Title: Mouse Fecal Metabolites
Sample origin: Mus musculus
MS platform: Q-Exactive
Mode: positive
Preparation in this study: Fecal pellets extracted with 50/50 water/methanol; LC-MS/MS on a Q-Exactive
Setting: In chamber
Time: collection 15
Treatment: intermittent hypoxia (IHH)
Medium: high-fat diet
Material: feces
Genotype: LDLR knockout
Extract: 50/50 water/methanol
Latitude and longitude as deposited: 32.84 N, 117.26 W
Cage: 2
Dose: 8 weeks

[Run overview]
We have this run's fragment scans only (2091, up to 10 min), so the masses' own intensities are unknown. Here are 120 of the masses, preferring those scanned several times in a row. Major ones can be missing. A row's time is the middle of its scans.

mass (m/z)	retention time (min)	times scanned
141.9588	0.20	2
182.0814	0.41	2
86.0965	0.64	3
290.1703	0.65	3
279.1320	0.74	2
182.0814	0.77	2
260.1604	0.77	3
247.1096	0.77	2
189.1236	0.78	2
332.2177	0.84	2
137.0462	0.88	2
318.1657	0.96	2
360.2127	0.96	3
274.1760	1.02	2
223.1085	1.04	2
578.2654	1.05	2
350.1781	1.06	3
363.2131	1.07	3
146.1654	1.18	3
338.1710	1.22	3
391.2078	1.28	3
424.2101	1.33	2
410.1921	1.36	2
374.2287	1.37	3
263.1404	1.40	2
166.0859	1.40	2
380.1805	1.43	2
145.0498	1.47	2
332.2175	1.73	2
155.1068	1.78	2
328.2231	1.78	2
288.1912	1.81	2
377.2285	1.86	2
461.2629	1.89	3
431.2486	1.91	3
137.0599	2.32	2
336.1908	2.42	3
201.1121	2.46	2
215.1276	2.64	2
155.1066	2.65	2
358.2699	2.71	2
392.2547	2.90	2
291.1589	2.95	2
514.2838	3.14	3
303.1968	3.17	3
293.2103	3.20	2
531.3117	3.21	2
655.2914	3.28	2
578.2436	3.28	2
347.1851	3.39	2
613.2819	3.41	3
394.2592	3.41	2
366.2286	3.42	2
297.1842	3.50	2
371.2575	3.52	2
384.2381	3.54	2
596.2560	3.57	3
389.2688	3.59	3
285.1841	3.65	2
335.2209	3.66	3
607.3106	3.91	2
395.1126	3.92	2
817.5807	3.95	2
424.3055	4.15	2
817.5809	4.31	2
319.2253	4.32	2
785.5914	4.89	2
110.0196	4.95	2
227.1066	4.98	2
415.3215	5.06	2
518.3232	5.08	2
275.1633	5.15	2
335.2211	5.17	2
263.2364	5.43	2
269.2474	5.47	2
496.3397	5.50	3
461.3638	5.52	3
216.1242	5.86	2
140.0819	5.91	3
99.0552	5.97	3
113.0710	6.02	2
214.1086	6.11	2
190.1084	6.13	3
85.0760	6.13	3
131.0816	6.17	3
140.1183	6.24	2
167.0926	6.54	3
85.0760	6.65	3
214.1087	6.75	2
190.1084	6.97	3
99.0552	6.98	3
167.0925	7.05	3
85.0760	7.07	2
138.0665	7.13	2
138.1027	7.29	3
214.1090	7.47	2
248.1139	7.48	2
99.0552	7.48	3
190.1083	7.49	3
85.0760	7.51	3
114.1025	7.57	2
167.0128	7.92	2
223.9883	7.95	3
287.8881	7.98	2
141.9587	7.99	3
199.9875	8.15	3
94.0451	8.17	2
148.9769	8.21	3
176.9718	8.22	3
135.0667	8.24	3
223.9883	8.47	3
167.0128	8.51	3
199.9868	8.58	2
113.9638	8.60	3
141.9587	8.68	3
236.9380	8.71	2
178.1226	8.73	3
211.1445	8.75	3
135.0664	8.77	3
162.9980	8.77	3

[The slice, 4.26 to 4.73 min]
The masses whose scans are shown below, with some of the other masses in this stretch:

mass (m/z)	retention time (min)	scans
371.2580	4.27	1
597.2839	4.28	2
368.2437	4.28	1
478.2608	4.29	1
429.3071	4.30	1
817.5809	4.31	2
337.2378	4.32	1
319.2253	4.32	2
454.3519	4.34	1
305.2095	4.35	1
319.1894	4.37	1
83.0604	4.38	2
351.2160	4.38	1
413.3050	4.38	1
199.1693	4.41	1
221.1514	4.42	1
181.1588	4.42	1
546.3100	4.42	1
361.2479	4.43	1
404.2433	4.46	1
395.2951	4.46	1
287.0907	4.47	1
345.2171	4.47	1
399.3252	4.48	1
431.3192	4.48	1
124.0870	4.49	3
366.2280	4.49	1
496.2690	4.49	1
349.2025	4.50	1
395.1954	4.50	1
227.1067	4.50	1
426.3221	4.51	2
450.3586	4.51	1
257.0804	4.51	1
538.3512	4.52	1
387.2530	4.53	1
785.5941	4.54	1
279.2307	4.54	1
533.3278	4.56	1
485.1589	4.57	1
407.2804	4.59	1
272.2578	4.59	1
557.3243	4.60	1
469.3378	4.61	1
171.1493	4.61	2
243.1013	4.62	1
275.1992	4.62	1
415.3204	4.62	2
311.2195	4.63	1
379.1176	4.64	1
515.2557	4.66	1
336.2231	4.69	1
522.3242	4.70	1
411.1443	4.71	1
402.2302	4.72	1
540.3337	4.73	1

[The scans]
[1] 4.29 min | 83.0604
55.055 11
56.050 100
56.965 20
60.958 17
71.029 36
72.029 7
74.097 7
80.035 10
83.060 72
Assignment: Tentatively Fomepizole, Cc1cn[nH]c1 (C4H6N2, [M+H]+). A better scan would help confirm this. (p = 0.62).
Peak assignments:
- 56.050 C3H6N+ (HCN lost)
- 83.060 C4H7N2+ precursor
Possible structures for C4H6N2 [M+H]+ (probability):
- Fomepizole, Cc1cn[nH]c1 0.62
- 4-methylimidazole, Cc1cnc[nH]1 0.06
- none of these 0.32

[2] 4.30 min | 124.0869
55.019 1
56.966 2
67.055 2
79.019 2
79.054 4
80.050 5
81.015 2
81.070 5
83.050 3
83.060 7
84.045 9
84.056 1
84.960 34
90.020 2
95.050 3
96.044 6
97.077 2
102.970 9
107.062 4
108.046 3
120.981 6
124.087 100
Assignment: Best ion formula, uncertain: C6H10N3+. The call may need more than this one scan.

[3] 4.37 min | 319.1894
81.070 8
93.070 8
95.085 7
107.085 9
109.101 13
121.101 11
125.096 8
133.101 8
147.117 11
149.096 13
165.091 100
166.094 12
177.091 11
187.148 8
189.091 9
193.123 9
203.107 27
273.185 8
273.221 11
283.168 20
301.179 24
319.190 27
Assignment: Composition C19H27O4+; not identified further. (p = 1.00).
Peak assignments:
- 81.070 C6H9+
- 93.070 C7H9+
- 95.085 C7H11+
- 107.085 C8H11+
- 109.101 C8H13+
- 121.101 C9H13+ (C10H14O4 lost)
- 125.096 C8H13O+ (C11H14O3 lost)
- 133.101 C10H13+ (C9H14O4 lost)
- 147.117 C11H15+ (C8H12O4 lost)
- 149.096 C10H13O+ (C9H14O3 lost)
- 165.091 C10H13O2+ (C9H14O2 lost)
- 177.091 C11H13O2+ (C8H14O2 lost)
- 187.148 C14H19+ (C5H8O4 lost)
- 189.091 C12H13O2+ (C7H14O2 lost)
- 193.123 C12H17O2+ (C7H10O2 lost)
- 203.107 C13H15O2+ (C6H12O2 lost)
- 273.185 C18H25O2+ (CH2O2 lost)
- 283.168 C19H23O2+ (2 H2O lost)
- 301.179 C19H25O3+ (H2O lost)
- 319.190 C19H27O4+ precursor

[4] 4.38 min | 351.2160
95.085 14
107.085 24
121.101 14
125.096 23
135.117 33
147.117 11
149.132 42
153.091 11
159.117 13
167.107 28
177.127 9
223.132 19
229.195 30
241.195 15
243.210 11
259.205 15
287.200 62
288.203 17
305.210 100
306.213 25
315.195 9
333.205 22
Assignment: C20H31O5+; most likely C20H30O5 as [M+H]+. No structure assigned. (p = 0.94).
Peak assignments:
- 95.085 C7H11+
- 107.085 C8H11+
- 121.101 C9H13+
- 125.096 C8H13O+
- 135.117 C10H15+
- 147.117 C11H15+
- 149.132 C11H17+
- 153.091 C9H13O2+ (C11H18O3 lost)
- 159.117 C12H15+ (C8H16O5 lost)
- 167.107 C10H15O2+ (C10H16O3 lost)
- 177.127 C12H17O+ (C8H14O4 lost)
- 223.132 C13H19O3+ (C7H12O2 lost)
- 229.195 C17H25+ (C3H6O5 lost)
- 241.195 C18H25+ (C2H6O5 lost)
- 243.210 C18H27+ (C2H4O5 lost)
- 259.205 C18H27O+ (C2H4O4 lost)
- 287.200 C19H27O2+ (CH2O2 + H2O lost)
- 305.210 C19H29O3+ (CH2O2 lost)
- 315.195 C20H27O3+ (2 H2O lost)
- 333.205 C20H29O4+ (H2O lost)

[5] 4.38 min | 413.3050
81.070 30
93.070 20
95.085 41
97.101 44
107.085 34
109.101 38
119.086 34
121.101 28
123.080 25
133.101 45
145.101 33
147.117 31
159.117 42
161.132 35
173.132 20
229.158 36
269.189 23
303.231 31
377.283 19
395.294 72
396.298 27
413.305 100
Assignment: Level 3: related to the [M+H-H2O]+ ion of 9-acetyl-17-hydroxy-10,14-dimethyl-20-oxahexacyclo[11.9.0.0<2,10>.0<4,9>.0<14, 19>.0<19,21>]docosane, CC(=O)C12CCCCC1CC1C3CC4OC45CC(O)CCC5(C)C3CCC12C, with +C2H4O (+44.0262 Da). Ion formula C27H41O3+. The scaffold is a hypothesis.
Peak assignments:
- 81.070 C6H9+
- 93.070 C7H9+
- 95.085 C7H11+
- 107.085 C8H11+
- 109.101 C8H13+
- 119.086 C9H11+
- 121.101 C9H13+
- 123.080 C8H11O+
- 133.101 C10H13+
- 145.101 C11H13+
- 147.117 C11H15+
- 159.117 C12H15+
- 161.132 C12H17+
- 173.132 C13H17+
- 229.158 C16H21O+ (C11H20O2 lost)
- 269.189 C19H25O+ (C8H16O2 lost)
- 377.283 C27H37O+ (2 H2O lost)
- 395.294 C27H39O2+ (H2O lost)
- 413.305 C27H41O3+ precursor

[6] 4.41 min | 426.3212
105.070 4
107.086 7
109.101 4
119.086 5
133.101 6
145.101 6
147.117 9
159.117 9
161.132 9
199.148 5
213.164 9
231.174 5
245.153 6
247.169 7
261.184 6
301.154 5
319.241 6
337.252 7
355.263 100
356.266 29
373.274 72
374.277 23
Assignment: Neutral formula C24H40O5 ([M+NH4]+); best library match cholic acid, SMILES CC(CCC(=O)O)C1CCC2C3C(O)CC4CC(O)CCC4(C)C3CC(O)C12C. Regioisomers cannot be ruled out by MS2.
Peak assignments:
- 105.070 C8H9+
- 107.086 C8H11+
- 119.086 C9H11+
- 133.101 C10H13+
- 145.101 C11H13+
- 147.117 C11H15+
- 159.117 C12H15+
- 161.132 C12H17+
- 199.148 C15H19+
- 213.164 C16H21+
- 337.252 C24H33O+
- 355.263 C24H35O2+
- 373.274 C24H37O3+ (2 H2O + NH3 lost)

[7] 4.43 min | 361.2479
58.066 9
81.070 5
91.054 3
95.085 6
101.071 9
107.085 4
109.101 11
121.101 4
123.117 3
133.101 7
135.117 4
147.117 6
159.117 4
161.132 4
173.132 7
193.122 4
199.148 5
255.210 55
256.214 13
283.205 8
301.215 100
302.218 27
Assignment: By mass alone: 173.132 C13H17+, 147.117 C11H15+, 133.101 C10H13+, 109.101 C8H13+, 101.071 C4H9N2O+, 95.085 C7H11+, 81.070 C6H9+, 58.066 C3H8N+. Ranked ion formulas (unconfirmed): C21H33N2O3+, score 0.47.

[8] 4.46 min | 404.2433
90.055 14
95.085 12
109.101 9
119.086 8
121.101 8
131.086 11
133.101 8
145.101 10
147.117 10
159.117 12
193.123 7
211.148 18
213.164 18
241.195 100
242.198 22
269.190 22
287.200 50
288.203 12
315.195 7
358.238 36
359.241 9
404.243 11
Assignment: C23H34NO5+; most likely C23H33NO5 as [M+H]+. No structure assigned. (p = 0.83).
Peak assignments:
- 90.055 C3H8NO2+
- 95.085 C7H11+
- 109.101 C8H13+
- 119.086 C9H11+
- 121.101 C9H13+
- 131.086 C10H11+
- 133.101 C10H13+
- 145.101 C11H13+
- 147.117 C11H15+
- 159.117 C12H15+
- 193.123 C12H17O2+
- 211.148 C16H19+ (C7H15NO5 lost)
- 213.164 C16H21+ (C7H13NO5 lost)
- 241.195 C18H25+ (C5H9NO5 lost)
- 269.190 C19H25O+ (C4H9NO4 lost)
- 287.200 C19H27O2+ (C4H7NO3 lost)
- 315.195 C20H27O3+ (C3H7NO2 lost)
- 358.238 C22H32NO3+ (CH2O2 lost)
- 404.243 C23H34NO5+ precursor

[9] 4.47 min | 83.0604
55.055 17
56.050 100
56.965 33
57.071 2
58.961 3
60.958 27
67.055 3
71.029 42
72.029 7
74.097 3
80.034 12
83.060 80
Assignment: Composition C4H7N2+; not identified further. A better scan would help confirm this.

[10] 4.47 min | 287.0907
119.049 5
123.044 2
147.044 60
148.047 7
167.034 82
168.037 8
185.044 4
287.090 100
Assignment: Sakuranetin, C16H14O5, [M+H]+, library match (level 2). SMILES c12c(O)cc(OC)cc1OC(c1ccc(O)cc1)CC2=O A positional isomer or stereoisomer could give the same spectrum.
Peak assignments:
- 119.049 C8H7O+ (C8H8O4 lost)
- 123.044 C7H7O2+ (C9H8O3 lost)
- 147.044 C9H7O2+ (C7H8O3 lost)
- 167.034 C8H7O4+ (C8H8O lost)
- 287.090 C16H15O5+ precursor

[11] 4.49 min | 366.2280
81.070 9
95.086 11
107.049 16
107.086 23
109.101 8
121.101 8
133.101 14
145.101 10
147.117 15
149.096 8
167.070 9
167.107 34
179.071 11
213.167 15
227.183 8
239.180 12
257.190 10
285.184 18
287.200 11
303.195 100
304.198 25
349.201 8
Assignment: Best ion formula, uncertain: C20H32NO5+. (p = 0.70).
Peak assignments:
- 81.070 C6H9+
- 95.086 C7H11+
- 107.049 C7H7O+
- 107.086 C8H11+
- 109.101 C8H13+
- 121.101 C9H13+
- 133.101 C10H13+
- 145.101 C11H13+
- 147.117 C11H15+
- 149.096 C10H13O+
- 167.070 C9H11O3+ (C11H21NO2 lost)
- 167.107 C10H15O2+ (C10H17NO3 lost)
- 179.071 C10H11O3+ (C10H21NO2 lost)
- 239.180 C18H23+
- 257.190 C18H25O+ (C2H7NO4 lost)
- 285.184 C19H25O2+
- 287.200 C19H27O2+ (CH5NO3 lost)
- 303.195 C19H27O3+ (CH5NO2 lost)
- 349.201 C20H29O5+ (NH3 lost)
Possible structures for C20H28O5 [M+NH4]+ (probability):
- Gibberellin A53, C=C1CC23CC1(O)CCC2C1(C)CCCC(C)(C(=O)O)C1C3C(=O)O 0.11
- Gibberellin A14, C=C1CC23CC1CCC2C1(C)CCC(O)C(C)(C(=O)O)C1C3C(=O)O 0.05
- none of these 0.84

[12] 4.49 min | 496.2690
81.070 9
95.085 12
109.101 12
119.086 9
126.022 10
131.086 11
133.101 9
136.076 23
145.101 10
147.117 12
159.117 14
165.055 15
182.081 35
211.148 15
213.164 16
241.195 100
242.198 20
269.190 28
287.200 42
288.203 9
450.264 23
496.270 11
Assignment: Mass differences fit CH2O2 to 450.264. Ranked ion formulas (unconfirmed): C29H38NO6+, score 0.70; C21H42N3O8S+, score 0.11. Assuming C29H38NO6+: assigned ions: 450.264 C28H36NO4+, 287.200 C19H27O2+, 269.190 C19H25O+, 241.195 C18H25+, 213.164 C16H21+, 211.148 C16H19+, 182.081 C9H12NO3+, 165.055 C9H9O3+, 159.117 C12H15+, 147.117 C11H15+, 145.101 C11H13+, 136.076 C8H10NO+, 133.101 C10H13+, 131.086 C10H11+, 119.086 C9H11+, 109.101 C8H13+, 95.085 C7H11+, 81.070 C6H9+.

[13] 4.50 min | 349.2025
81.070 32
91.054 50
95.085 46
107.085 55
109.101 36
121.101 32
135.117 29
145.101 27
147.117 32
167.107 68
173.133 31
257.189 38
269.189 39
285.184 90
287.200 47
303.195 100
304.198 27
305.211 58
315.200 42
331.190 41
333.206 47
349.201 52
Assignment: C20H29O5+; most likely C20H28O5 as [M+H]+. No structure assigned. (p = 0.82).
Peak assignments:
- 81.070 C6H9+
- 91.054 C7H7+
- 95.085 C7H11+
- 107.085 C8H11+
- 109.101 C8H13+
- 121.101 C9H13+
- 135.117 C10H15+
- 145.101 C11H13+
- 147.117 C11H15+
- 167.107 C10H15O2+ (C10H14O3 lost)
- 173.133 C13H17+ (C7H12O5 lost)
- 257.189 C18H25O+ (C2H4O4 lost)
- 269.189 C19H25O+ (CH4O4 lost)
- 285.184 C19H25O2+ (CH2O2 + H2O lost)
- 287.200 C19H27O2+ (CH2O3 lost)
- 303.195 C19H27O3+ (CH2O2 lost)
- 305.211 C19H29O3+ (CO2 lost)
- 331.190 C20H27O4+ (H2O lost)
- 349.201 C20H29O5+ precursor

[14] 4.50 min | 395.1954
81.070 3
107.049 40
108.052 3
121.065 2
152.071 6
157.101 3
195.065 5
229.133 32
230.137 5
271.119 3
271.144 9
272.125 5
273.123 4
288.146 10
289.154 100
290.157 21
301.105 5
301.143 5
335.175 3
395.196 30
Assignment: C23H27N2O4+; most likely C23H26N2O4 as [M+H]+. No structure assigned. (p = 0.97).
Peak assignments:
- 107.049 C7H7O+
- 152.071 C8H10NO2+
- 195.065 C10H11O4+
- 229.133 C14H17N2O+ (C9H10O3 lost)
- 271.144 C16H19N2O2+ (C7H8O2 lost)
- 289.154 C16H21N2O3+ (C7H6O lost)
- 301.143 C18H21O4+ (C5H6N2 lost)
- 395.196 C23H27N2O4+ precursor

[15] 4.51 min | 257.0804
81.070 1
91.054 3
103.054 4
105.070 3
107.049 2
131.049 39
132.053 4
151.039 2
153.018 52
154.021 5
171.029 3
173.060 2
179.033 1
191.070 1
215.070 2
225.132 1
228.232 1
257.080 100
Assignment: Neutral formula C15H12O4 ([M+H]+); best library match Pinocembrin, SMILES O=C1CC(c2ccccc2)Oc2cc(O)cc(O)c21. Stereochemistry is not determined.
Peak assignments:
- 103.054 C8H7+ (C7H6O4 lost)
- 107.049 C7H7O+ (C8H6O3 lost)
- 131.049 C9H7O+ (C6H6O3 lost)
- 151.039 C8H7O3+ (C7H6O lost)
- 153.018 C7H5O4+ (C8H8 lost)
- 173.060 C11H9O2+ (C4H4O2 lost)
- 179.033 C9H7O4+ (piece *C1CC(=O)c2c(O)cc(O)cc2O1)
- 191.070 C11H11O3+ (C4H2O lost)
- 215.070 C13H11O3+ (C2H2O lost)
- 257.080 C15H13O4+ precursor

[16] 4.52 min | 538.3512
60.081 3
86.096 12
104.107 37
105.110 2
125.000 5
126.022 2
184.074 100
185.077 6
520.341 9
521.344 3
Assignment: [M+H]+ of LPC 18:1;O, C26H52NO8P. (p = 0.90).
Peak assignments:
- 86.096 C5H12N+
- 104.107 C5H14NO+
- 125.000 C2H6O4P+
- 184.074 C5H15NO4P+
- 520.341 C26H51NO7P+ (H2O lost)

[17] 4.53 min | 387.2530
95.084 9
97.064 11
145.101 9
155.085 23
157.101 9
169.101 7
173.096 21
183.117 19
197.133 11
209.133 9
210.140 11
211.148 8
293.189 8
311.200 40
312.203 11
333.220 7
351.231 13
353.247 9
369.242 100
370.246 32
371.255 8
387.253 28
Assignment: Composition C24H35O4+; not identified further. (p = 1.00).
Peak assignments:
- 95.084 C7H11+
- 97.064 C6H9O+
- 145.101 C11H13+
- 155.085 C12H11+
- 157.101 C12H13+
- 169.101 C13H13+
- 173.096 C12H13O+
- 183.117 C14H15+
- 197.133 C15H17+ (C9H18O4 lost)
- 209.133 C16H17+ (C8H18O4 lost)
- 211.148 C16H19+ (C8H16O4 lost)
- 293.189 C21H25O+
- 311.200 C21H27O2+ (C3H8O2 lost)
- 333.220 C24H29O+ (3 H2O lost)
- 351.231 C24H31O2+ (2 H2O lost)
- 369.242 C24H33O3+ (H2O lost)
- 387.253 C24H35O4+ precursor
Possible structures (probability):
- 12alpha-hydroxy-3-oxochola-4,6-dien-24-oate, CC(CCC(=O)O)C1CCC2C3C=CC4=CC(=O)CCC4(C)C3CC(O)C12C as [M+H]+ 0.30
- 7alpha,12alpha-dihydroxy-3-oxochol-4-en-24-oate, CC(CCC(=O)O)C1CCC2C3C(O)CC4=CC(=O)CCC4(C)C3CC(O)C12C as [M+H-H2O]+ 0.05
- none of these 0.65

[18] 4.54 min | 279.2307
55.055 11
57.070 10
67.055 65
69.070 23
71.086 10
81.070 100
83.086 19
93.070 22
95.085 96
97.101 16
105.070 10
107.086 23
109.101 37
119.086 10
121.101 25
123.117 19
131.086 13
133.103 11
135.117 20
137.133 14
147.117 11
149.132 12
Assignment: Composition C18H31O2+; not identified further. (p = 1.00).
Peak assignments:
- 55.055 C4H7+
- 57.070 C4H9+
- 67.055 C5H7+
- 69.070 C5H9+
- 71.086 C5H11+
- 81.070 C6H9+ (C12H22O2 lost)
- 83.086 C6H11+ (C12H20O2 lost)
- 93.070 C7H9+ (C11H22O2 lost)
- 95.085 C7H11+ (C11H20O2 lost)
- 97.101 C7H13+ (C11H18O2 lost)
- 105.070 C8H9+ (C10H22O2 lost)
- 107.086 C8H11+ (C10H20O2 lost)
- 109.101 C8H13+ (C10H18O2 lost)
- 119.086 C9H11+ (C9H20O2 lost)
- 121.101 C9H13+ (C9H18O2 lost)
- 123.117 C9H15+ (C9H16O2 lost)
- 131.086 C10H11+
- 135.117 C10H15+ (C8H16O2 lost)
- 137.133 C10H17+ (C8H14O2 lost)
- 147.117 C11H15+ (C7H16O2 lost)
- 149.132 C11H17+ (C7H14O2 lost)

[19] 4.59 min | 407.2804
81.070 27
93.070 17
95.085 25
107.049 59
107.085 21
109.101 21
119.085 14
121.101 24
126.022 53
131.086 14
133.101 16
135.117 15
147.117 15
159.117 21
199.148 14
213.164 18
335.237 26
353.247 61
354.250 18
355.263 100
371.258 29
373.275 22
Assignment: Composition C24H39O5+; not identified further. (p = 1.00).
Peak assignments:
- 81.070 C6H9+
- 93.070 C7H9+
- 95.085 C7H11+
- 107.049 C7H7O+
- 107.085 C8H11+
- 109.101 C8H13+
- 119.085 C9H11+
- 121.101 C9H13+
- 131.086 C10H11+
- 133.101 C10H13+
- 135.117 C10H15+
- 147.117 C11H15+
- 159.117 C12H15+
- 199.148 C15H19+
- 213.164 C16H21+ (C8H18O5 lost)
- 335.237 C24H31O+
- 353.247 C24H33O2+ (3 H2O lost)
- 371.258 C24H35O3+ (2 H2O lost)

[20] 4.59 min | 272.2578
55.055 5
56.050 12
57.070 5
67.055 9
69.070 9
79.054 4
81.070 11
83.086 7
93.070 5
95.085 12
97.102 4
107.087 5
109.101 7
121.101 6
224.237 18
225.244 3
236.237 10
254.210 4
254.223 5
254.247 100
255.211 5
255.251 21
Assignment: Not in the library, but it fragments like SPB 17:1;O2 offset by -14.0157 = -CH2. Formula C16H33NO2, [M+H]+. Treat the relationship as a lead only.
Peak assignments:
- 55.055 C4H7+
- 56.050 C3H6N+
- 57.070 C4H9+
- 67.055 C5H7+
- 69.070 C5H9+
- 79.054 C6H7+
- 81.070 C6H9+
- 83.086 C6H11+ (C10H23NO2 lost)
- 93.070 C7H9+
- 95.085 C7H11+
- 97.102 C7H13+ (C9H21NO2 lost)
- 107.087 C8H11+
- 109.101 C8H13+
- 121.101 C9H13+
- 224.237 C15H30N+ (CH4O2 lost)
- 236.237 C16H30N+ (2 H2O lost)
- 254.247 C16H32NO+ (H2O lost)

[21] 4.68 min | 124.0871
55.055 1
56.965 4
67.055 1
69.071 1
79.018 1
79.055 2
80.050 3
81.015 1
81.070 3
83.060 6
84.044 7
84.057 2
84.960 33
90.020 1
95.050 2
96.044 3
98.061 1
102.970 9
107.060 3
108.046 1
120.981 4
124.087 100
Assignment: Best ion formula, uncertain: C6H10N3+. The call may need more than this one scan.

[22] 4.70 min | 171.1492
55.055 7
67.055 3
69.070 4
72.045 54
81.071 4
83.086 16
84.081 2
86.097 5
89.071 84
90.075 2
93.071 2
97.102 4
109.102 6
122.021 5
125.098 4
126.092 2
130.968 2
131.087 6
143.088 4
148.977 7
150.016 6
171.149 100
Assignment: C9H19N2O+; most likely C9H18N2O as [M+H]+. No structure assigned. (p = 0.88).
Peak assignments:
- 55.055 C4H7+ (C5H12N2O lost)
- 69.070 C5H9+ (C4H10N2O lost)
- 72.045 C3H6NO+ (C6H13N lost)
- 81.071 C6H9+ (C3H10N2O lost)
- 83.086 C6H11+ (C3H8N2O lost)
- 86.097 C5H12N+ (C4H7NO lost)
- 89.071 C3H9N2O+ (C6H10 lost)
- 97.102 C7H13+ (C2H6N2O lost)
- 109.102 C8H13+ (CH6N2O lost)
- 171.149 C9H19N2O+ precursor
Possible structures for C9H18N2O [M+H]+ (probability):
- 3-Cyclohexyl-1,1-dimethylurea, CN(C)C(=O)NC1CCCCC1 0.47
- none of these 0.53

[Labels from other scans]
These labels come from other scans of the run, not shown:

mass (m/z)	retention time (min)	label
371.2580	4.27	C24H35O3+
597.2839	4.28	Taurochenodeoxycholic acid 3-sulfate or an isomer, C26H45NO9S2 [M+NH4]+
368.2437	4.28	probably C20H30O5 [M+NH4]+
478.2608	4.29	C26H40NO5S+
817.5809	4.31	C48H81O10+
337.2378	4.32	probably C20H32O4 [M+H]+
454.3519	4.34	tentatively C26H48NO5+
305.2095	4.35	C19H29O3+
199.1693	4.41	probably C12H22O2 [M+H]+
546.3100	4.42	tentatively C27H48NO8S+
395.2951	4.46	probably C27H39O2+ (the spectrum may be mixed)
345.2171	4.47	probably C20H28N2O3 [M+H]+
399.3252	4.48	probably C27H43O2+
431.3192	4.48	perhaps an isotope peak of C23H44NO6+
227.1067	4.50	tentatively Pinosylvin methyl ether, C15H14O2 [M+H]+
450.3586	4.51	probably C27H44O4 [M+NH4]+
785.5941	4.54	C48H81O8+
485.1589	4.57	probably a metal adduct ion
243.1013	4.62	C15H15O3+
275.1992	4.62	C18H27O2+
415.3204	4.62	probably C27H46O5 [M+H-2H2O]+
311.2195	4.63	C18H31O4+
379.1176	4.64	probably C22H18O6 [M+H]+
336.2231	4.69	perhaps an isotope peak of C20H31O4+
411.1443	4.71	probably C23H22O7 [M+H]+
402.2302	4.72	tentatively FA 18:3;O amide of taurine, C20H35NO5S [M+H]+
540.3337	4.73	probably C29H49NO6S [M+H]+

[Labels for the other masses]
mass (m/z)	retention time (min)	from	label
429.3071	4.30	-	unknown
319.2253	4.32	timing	probably [M+H-H2O]+ of the molecule that gives 337.2378 (C20H32O4)
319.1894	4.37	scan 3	C19H27O4+
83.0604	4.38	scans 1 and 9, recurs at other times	tentatively Fomepizole, C4H6N2 [M+H]+ (perhaps background, or a peak's tail)
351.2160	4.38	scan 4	probably C20H30O5 [M+H]+
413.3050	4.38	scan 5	C27H41O3+
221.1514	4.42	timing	probably [M+Na]+ of the molecule that gives 199.1693 (C12H22O2)
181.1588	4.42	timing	probably [M+H-H2O]+ of the molecule that gives 199.1693 (C12H22O2)
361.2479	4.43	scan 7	unknown
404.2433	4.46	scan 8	probably C23H33NO5 [M+H]+
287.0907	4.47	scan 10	putatively Sakuranetin, C16H14O5 [M+H]+
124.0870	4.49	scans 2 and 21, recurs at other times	tentatively C6H10N3+ (perhaps background, or a peak's tail)
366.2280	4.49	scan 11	tentatively C20H32NO5+
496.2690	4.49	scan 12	unknown
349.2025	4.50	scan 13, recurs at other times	probably C20H28O5 [M+H]+ (perhaps background, or a peak's tail)
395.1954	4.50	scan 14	probably C23H26N2O4 [M+H]+
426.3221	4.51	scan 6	putatively cholic acid, C24H40O5 [M+NH4]+
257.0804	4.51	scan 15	putatively Pinocembrin, C15H12O4 [M+H]+
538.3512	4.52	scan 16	LPC 18:1;O, C26H52NO8P [M+H]+
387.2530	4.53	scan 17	C24H35O4+
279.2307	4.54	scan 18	C18H31O2+
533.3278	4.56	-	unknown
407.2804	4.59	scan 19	C24H39O5+
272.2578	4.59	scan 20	probably C16H33NO2 [M+H]+
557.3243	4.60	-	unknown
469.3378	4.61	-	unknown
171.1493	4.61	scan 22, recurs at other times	probably C9H18N2O [M+H]+ (perhaps background, or a peak's tail)
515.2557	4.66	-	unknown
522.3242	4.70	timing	probably [M+H-H2O]+ of the molecule that gives 540.3337 (C29H49NO6S)

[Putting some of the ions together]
- At 4.32 min, 2 masses probably come from one molecule, C20H32O4: 337.2378 [M+H]+ and 319.2253 [M+H-H2O]+.
- At 4.41 min, 3 masses probably come from one molecule, C12H22O2: 199.1693 [M+H]+, 221.1514 [M+Na]+ and 181.1588 [M+H-H2O]+.
- At 4.73 min, 2 masses probably come from one molecule, C29H49NO6S: 540.3337 [M+H]+ and 522.3242 [M+H-H2O]+.